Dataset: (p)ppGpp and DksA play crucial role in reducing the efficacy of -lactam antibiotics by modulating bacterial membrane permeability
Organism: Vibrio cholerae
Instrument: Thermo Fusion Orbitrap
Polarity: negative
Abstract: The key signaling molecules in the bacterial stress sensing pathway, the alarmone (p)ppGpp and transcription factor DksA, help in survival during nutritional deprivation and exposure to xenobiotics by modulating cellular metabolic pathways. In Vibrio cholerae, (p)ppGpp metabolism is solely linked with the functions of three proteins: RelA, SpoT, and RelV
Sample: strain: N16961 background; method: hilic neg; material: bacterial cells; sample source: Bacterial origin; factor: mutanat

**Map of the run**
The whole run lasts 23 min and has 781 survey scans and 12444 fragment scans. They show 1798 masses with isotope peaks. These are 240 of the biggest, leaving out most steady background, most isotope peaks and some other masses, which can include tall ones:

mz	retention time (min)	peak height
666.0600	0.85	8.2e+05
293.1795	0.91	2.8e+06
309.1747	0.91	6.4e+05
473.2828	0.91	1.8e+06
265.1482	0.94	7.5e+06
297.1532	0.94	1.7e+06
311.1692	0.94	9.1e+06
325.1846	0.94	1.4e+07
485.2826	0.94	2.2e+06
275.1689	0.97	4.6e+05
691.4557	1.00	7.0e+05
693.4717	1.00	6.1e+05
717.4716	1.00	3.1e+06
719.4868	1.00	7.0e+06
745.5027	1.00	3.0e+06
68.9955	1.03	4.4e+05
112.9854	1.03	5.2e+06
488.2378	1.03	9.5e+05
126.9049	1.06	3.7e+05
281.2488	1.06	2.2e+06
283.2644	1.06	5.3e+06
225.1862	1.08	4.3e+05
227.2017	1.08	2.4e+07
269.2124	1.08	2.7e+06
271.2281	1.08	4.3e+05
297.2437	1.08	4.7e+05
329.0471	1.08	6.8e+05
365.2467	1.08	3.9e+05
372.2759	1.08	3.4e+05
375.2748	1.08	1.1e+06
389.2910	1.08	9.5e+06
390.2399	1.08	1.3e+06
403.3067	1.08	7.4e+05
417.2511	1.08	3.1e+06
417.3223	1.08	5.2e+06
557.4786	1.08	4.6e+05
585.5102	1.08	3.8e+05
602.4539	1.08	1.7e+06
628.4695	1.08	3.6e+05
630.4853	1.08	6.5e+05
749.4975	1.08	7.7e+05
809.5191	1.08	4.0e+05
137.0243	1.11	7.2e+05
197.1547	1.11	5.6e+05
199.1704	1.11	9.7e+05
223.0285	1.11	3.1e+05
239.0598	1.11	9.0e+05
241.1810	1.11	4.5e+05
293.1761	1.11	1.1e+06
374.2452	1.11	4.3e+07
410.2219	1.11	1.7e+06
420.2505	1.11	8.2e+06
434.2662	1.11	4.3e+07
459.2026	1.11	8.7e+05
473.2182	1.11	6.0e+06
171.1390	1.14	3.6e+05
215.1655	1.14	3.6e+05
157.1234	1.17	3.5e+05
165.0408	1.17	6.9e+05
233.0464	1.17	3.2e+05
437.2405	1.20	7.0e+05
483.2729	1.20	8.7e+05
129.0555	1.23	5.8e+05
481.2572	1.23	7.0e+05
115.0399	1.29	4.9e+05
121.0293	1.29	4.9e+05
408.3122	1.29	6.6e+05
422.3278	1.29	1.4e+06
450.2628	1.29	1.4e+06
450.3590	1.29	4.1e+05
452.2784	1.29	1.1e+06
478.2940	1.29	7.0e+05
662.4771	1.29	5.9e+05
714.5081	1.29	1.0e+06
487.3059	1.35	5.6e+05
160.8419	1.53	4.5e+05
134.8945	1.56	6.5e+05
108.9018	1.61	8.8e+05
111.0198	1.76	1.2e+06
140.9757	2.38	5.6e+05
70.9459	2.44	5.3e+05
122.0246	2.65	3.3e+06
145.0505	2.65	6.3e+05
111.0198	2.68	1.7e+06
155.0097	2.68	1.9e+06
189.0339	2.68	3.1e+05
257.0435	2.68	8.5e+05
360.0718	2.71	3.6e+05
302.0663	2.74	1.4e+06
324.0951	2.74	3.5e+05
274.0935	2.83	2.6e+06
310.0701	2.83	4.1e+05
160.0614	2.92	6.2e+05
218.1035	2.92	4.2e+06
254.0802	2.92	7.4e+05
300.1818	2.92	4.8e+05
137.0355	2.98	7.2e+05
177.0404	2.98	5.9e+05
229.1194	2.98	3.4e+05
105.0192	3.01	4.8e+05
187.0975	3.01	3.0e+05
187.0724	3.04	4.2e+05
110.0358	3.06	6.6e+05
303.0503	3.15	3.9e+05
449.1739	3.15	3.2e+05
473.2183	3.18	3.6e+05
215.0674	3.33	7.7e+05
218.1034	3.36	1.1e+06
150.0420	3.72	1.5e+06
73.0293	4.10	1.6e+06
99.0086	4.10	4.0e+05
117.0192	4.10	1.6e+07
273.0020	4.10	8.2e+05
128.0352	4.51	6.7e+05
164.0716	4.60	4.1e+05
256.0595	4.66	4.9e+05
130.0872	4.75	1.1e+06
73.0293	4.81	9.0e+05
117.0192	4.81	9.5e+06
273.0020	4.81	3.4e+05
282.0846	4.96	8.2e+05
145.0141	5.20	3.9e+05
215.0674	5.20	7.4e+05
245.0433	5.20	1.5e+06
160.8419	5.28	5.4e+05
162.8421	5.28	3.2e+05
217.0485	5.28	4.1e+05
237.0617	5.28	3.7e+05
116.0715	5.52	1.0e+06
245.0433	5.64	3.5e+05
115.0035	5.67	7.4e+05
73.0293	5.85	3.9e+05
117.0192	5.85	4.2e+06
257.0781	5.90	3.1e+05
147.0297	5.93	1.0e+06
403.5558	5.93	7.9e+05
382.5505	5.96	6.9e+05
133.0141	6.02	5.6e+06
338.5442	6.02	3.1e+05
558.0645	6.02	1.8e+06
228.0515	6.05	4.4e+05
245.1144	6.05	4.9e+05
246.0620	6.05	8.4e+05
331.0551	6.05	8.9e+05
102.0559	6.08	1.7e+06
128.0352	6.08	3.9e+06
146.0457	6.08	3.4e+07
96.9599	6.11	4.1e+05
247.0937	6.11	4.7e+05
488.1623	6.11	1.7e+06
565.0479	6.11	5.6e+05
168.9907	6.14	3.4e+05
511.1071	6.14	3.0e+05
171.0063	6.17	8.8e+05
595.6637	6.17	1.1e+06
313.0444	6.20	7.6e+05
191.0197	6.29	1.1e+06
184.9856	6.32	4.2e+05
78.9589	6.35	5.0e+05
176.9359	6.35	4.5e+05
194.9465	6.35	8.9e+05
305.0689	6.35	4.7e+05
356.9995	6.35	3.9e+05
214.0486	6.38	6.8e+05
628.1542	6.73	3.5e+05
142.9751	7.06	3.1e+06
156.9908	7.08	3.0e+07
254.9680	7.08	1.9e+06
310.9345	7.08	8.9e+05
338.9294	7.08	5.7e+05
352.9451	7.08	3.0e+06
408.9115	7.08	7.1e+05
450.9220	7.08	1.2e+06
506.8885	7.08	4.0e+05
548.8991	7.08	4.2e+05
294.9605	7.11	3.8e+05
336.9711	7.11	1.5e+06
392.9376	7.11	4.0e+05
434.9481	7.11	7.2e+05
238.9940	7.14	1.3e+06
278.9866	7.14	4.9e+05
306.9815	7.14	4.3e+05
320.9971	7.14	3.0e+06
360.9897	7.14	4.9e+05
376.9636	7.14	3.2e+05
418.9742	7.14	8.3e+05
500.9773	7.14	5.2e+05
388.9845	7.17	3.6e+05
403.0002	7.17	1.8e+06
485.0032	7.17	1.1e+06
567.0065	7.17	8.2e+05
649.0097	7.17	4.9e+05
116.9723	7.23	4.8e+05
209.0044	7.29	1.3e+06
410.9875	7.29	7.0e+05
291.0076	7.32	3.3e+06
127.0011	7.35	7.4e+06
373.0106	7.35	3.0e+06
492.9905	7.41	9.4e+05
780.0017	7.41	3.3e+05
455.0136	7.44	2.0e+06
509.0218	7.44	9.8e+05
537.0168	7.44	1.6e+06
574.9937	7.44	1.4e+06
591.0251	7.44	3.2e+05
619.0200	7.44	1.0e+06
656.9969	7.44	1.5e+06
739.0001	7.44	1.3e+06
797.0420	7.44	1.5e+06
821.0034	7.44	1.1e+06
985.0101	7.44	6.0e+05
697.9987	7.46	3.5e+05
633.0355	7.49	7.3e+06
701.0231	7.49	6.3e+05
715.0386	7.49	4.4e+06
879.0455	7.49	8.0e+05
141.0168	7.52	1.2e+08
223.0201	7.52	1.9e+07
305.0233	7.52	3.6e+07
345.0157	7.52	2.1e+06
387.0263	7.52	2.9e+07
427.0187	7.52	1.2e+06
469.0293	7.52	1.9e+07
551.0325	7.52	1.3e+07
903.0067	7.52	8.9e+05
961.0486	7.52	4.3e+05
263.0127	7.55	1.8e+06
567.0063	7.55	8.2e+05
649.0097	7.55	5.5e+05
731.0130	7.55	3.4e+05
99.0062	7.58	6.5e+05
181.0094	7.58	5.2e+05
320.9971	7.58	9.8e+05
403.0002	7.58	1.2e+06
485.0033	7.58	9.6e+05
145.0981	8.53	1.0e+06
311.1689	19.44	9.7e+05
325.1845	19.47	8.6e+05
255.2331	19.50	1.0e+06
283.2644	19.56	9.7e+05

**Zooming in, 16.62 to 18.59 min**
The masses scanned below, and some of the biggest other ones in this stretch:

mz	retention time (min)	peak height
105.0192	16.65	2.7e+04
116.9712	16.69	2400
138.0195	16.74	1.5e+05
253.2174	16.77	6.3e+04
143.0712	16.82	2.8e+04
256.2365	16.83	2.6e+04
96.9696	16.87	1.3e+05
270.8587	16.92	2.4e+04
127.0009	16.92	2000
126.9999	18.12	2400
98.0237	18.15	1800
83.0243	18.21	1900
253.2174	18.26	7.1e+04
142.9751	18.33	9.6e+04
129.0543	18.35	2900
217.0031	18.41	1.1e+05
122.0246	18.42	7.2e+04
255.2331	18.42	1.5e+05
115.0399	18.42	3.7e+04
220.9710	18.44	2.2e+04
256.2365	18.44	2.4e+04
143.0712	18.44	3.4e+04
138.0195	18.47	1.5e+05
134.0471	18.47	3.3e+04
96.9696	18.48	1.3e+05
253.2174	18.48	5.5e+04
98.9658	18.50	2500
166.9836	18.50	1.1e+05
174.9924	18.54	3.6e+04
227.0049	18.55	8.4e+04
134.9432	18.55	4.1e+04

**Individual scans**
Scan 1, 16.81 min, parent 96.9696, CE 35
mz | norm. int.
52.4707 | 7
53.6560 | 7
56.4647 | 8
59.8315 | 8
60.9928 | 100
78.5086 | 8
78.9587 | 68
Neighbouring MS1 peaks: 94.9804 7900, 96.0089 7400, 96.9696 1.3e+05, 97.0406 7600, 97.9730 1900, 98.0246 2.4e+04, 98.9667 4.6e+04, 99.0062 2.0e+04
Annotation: Ion CH2ClO3-, likely [M-H]- of CH3ClO3; structure open. This scan alone may not settle the call.
Ranked candidates: chloromethanetriol, OC(O)(O)Cl as [M-H]- (0.28); Carbonic acid, O=C(O)O as [M+Cl]- (0.05); not listed (0.67)

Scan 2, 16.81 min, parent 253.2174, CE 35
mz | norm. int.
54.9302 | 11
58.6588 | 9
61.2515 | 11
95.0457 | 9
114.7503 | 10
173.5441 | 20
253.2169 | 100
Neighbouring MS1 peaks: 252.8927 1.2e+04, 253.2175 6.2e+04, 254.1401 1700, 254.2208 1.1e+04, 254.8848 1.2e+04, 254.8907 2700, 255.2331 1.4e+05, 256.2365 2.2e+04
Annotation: Tentative composition C16H29O2-. This scan alone may not settle the call.

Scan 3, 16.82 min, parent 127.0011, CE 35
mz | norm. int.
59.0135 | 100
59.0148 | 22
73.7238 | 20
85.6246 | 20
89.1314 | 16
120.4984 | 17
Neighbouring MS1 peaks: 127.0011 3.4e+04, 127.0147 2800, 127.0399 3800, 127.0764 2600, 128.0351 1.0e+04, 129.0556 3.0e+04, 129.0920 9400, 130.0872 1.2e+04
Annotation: Ion C3H4NaO4-, likely [M+Na-2H]- of C3H6O4; structure open. Another ion of the same compound would help confirm this.

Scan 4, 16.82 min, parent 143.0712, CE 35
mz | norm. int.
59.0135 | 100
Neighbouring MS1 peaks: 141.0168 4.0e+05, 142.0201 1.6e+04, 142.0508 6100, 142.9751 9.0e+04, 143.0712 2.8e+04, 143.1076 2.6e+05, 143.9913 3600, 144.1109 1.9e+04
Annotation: Tentative composition C7H11O3-. The spectrum may be mixed.

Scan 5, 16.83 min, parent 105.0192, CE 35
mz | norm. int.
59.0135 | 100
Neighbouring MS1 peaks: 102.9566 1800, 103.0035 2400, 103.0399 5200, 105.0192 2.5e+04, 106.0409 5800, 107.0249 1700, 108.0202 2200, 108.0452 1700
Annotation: Composition C3H5O4-; not identified further. This scan alone may not settle the call.

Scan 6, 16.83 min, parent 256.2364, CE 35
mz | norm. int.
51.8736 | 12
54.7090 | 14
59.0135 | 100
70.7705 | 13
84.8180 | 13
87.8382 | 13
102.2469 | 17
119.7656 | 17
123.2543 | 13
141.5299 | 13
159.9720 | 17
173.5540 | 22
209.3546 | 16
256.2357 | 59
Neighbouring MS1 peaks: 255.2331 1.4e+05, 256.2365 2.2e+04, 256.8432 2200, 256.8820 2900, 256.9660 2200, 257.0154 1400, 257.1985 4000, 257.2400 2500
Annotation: Composition C16H31O2-; not identified further. What was isolated is the M+1 isotope of that ion.

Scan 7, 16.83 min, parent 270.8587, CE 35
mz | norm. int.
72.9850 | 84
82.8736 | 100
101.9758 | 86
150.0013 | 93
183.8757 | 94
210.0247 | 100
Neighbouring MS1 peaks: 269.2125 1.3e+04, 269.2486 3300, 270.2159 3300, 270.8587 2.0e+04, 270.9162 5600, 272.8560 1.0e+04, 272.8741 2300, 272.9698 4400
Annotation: Reads as inorganic or metal-containing ion.

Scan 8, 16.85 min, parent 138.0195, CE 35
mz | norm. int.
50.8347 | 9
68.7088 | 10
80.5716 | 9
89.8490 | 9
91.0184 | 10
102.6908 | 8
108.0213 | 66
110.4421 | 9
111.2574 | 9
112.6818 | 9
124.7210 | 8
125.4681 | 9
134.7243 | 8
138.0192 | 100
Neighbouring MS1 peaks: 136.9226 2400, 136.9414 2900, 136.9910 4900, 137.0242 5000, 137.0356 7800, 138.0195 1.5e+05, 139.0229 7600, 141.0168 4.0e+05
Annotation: Ion C6H4NO3-, likely [M-H]- of C6H5NO3; structure open.

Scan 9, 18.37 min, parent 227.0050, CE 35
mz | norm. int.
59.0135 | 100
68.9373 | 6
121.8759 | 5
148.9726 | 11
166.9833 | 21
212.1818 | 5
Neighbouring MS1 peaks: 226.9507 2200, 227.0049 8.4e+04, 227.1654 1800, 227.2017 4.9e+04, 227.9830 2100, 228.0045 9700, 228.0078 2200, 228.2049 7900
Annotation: Candidate ion formulas, none certain: C6H11O5S2- 0.56. If right, neutral C6H12O5S2, [M-H]-. Under C6H11O5S2-: peaks explained: 166.9833 C4H7O3S2-, 148.9726 C4H5O2S2-, 59.0135 C2H3O2-. Losses from the precursor: C2H4O2 to 166.9833.

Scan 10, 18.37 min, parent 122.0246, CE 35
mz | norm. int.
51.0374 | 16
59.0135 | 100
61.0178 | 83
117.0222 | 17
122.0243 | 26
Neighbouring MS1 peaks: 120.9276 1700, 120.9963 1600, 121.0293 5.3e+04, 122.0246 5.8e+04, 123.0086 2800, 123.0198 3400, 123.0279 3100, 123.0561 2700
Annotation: Composition C6H4NO2-; not identified further. This scan alone may not settle the call.

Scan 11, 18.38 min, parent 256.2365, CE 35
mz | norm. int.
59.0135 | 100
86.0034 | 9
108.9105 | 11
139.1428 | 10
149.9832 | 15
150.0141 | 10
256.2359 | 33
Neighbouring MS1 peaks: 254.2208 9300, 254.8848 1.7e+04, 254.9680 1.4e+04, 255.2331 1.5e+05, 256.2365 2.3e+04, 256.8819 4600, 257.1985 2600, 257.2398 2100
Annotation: Composition C16H31O2-; not identified further. What was isolated is the M+1 isotope of that ion.

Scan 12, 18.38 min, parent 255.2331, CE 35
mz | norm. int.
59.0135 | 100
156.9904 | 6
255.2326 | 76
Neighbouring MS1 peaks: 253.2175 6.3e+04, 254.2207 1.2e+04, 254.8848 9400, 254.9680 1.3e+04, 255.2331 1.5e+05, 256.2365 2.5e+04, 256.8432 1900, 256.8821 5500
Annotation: Ion C16H31O2-, likely [M-H]- of C16H32O2; structure open.
Ranked candidates for C16H32O2 [M-H]-: Tetradecyl acetate, CCCCCCCCCCCCCCOC(C)=O (0.25); tetradecan-2-yl acetate, CCCCCCCCCCCCC(C)OC(C)=O (0.04); tetradecan-6-yl acetate, CCCCCCCCC(CCCCC)OC(C)=O (0.03); not listed (0.68)

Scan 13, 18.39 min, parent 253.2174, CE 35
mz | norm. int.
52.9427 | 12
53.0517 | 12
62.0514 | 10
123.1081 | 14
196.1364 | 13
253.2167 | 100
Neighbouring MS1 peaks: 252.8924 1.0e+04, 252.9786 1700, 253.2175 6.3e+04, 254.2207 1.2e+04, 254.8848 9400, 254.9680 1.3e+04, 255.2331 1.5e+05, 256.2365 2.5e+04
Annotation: Tentative composition C16H29O2-.

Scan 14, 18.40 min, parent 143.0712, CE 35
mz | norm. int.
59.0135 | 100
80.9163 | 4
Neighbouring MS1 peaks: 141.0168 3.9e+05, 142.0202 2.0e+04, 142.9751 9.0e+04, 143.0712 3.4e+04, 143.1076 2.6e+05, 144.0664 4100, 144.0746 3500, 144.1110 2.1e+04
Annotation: Ion C7H11O3-, likely [M-H]- of C7H12O3; structure open. The spectrum may be mixed.

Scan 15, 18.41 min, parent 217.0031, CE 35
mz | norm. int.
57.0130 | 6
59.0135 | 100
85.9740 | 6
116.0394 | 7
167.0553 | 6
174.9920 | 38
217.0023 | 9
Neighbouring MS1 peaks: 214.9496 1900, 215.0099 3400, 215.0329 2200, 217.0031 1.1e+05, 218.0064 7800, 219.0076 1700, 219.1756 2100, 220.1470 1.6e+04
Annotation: Candidate ion formulas, none certain: C4H11O6P2- 0.13; C5H5N4O4S- 0.09. Losses from the precursor: C2H2O to 174.9920.

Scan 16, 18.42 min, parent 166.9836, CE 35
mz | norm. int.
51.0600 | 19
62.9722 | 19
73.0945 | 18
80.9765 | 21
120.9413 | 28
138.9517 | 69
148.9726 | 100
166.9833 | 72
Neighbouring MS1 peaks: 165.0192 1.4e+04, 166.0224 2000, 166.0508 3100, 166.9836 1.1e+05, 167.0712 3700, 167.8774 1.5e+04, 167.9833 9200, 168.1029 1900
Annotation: Losses from the precursor: H2O to 148.9726, C2H4 to 138.9517, C2H6O to 120.9413.

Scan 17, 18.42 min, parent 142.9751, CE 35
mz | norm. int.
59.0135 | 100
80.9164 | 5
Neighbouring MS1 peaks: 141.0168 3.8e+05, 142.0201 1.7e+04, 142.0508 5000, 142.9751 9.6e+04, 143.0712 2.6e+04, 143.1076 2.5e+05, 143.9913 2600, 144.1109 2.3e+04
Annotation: Tentative composition C2H4ClO5-. Another ion of the same compound would help confirm this. The spectrum may be mixed.

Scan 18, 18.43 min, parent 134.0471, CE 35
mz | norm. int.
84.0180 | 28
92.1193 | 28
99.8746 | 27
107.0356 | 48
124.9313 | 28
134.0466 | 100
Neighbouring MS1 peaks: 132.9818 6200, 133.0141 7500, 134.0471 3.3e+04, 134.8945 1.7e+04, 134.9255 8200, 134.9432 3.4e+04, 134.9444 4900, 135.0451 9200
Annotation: Tentative composition C5H4N5-.

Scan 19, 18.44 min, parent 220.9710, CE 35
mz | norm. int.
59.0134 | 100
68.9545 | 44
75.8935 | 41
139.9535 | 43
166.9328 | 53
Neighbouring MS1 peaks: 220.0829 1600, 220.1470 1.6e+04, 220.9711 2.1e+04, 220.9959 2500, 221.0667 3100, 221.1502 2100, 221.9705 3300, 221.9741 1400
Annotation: Reads as inorganic or metal-containing ion.

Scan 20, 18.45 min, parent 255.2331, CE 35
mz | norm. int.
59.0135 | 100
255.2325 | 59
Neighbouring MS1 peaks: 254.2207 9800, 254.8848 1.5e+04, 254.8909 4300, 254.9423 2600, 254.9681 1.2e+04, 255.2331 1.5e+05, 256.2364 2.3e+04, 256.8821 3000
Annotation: Ion C16H31O2-, likely [M-H]- of C16H32O2; structure open. This scan alone may not settle the call.
Ranked candidates for C16H32O2 [M-H]-: Tetradecyl acetate, CCCCCCCCCCCCCCOC(C)=O (0.11); not listed (0.89)

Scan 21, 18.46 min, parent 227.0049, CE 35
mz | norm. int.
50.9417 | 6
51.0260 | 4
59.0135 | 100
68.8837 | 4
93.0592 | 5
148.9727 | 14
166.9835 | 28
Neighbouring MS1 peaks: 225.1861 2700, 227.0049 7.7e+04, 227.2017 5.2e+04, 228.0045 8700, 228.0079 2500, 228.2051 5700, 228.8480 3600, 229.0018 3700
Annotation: Candidate ion formulas, none certain: C6H11O5S2- 0.28. Losses from the precursor: C2H4O2 to 166.9835.

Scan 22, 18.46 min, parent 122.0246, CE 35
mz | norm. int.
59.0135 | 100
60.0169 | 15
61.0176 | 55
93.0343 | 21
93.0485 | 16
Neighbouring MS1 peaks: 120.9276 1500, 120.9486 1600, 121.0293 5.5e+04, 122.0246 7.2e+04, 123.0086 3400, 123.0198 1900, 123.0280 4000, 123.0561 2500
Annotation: Composition C6H4NO2-; not identified further. This scan alone may not settle the call.

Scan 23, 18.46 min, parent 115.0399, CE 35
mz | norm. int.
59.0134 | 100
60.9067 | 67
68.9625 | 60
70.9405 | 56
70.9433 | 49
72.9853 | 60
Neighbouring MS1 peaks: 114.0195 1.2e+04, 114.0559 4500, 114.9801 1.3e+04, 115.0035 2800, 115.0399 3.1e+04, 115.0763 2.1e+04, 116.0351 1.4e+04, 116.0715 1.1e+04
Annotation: Composition C5H7O3-; not identified further. This scan alone may not settle the call. Some main peaks are unassigned, so the spectrum may be mixed. The spectrum may be mixed.

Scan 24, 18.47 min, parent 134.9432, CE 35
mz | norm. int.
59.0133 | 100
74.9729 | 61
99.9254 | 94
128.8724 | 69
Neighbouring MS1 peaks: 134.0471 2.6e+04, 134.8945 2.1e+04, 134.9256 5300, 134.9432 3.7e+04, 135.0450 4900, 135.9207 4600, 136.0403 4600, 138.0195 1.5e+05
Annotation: Reads as inorganic or metal-containing ion.

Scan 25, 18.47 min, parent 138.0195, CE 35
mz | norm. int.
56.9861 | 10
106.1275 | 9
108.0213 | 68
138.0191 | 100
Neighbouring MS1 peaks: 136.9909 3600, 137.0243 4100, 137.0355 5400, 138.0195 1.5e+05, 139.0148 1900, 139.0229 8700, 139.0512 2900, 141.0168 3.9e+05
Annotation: Ion C6H4NO3-, likely [M-H]- of C6H5NO3; structure open.

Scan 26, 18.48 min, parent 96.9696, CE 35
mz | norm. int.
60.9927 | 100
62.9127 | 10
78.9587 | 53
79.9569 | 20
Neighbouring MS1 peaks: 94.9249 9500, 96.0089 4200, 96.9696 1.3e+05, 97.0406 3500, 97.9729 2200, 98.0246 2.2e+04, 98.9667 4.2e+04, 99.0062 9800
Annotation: Ion CH2ClO3-, likely [M-H]- of CH3ClO3; structure open. This scan alone may not settle the call.
Ranked candidates: chloromethanetriol, OC(O)(O)Cl as [M-H]- (0.28); Carbonic acid, O=C(O)O as [M+Cl]- (0.09); not listed (0.63)

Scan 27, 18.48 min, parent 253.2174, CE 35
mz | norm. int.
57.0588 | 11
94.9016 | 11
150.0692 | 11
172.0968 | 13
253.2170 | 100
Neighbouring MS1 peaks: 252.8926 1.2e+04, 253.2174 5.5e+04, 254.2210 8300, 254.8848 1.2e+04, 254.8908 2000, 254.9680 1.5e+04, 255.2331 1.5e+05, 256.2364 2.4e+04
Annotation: Tentative composition C16H29O2-.

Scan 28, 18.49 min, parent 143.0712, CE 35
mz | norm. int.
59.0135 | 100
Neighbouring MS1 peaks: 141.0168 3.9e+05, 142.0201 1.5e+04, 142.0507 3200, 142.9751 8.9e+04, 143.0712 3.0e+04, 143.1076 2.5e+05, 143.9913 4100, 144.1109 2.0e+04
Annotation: Ion C7H11O3-, likely [M-H]- of C7H12O3; structure open. The spectrum may be mixed.

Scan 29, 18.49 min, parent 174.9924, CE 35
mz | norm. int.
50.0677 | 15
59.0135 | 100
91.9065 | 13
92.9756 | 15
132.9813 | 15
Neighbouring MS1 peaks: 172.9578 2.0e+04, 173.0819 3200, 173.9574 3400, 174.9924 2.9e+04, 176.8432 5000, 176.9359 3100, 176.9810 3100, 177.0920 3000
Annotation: Losses from the precursor: C2H2O to 132.9813.

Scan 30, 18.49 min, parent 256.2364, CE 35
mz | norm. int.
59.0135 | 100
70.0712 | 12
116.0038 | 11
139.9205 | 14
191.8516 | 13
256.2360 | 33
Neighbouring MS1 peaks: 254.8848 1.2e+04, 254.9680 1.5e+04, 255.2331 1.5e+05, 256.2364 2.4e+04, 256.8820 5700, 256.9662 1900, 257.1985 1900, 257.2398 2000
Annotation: Composition C16H31O2-; not identified further. What was isolated is the M+1 isotope of that ion.

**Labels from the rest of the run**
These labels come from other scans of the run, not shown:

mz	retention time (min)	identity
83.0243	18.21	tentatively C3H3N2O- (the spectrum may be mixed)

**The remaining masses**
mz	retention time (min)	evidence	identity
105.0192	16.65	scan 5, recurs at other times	probably C3H5O4- (perhaps background, or a peak's tail)
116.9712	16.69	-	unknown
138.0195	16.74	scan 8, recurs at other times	probably C6H5NO3 [M-H]- (perhaps background, or a peak's tail)
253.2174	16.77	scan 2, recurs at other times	tentatively C16H29O2- (perhaps background, or a peak's tail)
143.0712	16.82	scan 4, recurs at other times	tentatively C7H11O3- (the spectrum may be mixed) (perhaps background, or a peak's tail)
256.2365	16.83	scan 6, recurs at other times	perhaps an isotope peak of C16H31O2- (perhaps background, or a peak's tail)
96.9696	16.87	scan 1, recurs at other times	probably CH3ClO3 [M-H]- (perhaps background, or a peak's tail)
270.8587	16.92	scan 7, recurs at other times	probably an inorganic or metal-containing ion (perhaps background, or a peak's tail)
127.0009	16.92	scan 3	probably C3H6O4 [M+Na-2H]-
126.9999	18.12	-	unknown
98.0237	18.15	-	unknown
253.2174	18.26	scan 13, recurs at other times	tentatively C16H29O2- (perhaps background, or a peak's tail)
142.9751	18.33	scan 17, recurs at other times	tentatively C2H4ClO5- (the spectrum may be mixed) (perhaps background, or a peak's tail)
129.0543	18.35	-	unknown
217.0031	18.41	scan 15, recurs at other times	unknown (perhaps background, or a peak's tail)
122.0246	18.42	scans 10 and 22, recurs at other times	probably C6H4NO2- (perhaps background, or a peak's tail)
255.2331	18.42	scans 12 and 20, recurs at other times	probably C16H32O2 [M-H]- (perhaps background, or a peak's tail)
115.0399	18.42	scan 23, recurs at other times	probably C5H7O3- (the spectrum may be mixed) (perhaps background, or a peak's tail)
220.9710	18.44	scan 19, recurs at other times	probably an inorganic or metal-containing ion (perhaps background, or a peak's tail)
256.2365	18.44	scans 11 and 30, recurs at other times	perhaps an isotope peak of C16H31O2- (perhaps background, or a peak's tail)
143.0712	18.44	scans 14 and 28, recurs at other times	probably C7H12O3 [M-H]- (the spectrum may be mixed) (perhaps background, or a peak's tail)
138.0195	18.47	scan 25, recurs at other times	probably C6H5NO3 [M-H]- (perhaps background, or a peak's tail)
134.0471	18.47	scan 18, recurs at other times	tentatively C5H4N5- (perhaps background, or a peak's tail)
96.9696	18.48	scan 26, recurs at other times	probably CH3ClO3 [M-H]- (perhaps background, or a peak's tail)
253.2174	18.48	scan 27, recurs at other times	tentatively C16H29O2- (perhaps background, or a peak's tail)
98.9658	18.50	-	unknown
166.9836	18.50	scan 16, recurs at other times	unknown (perhaps background, or a peak's tail)
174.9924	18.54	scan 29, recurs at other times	unknown (perhaps background, or a peak's tail)
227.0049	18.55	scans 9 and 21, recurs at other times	unknown (perhaps background, or a peak's tail)
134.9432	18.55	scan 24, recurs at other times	probably an inorganic or metal-containing ion (perhaps background, or a peak's tail)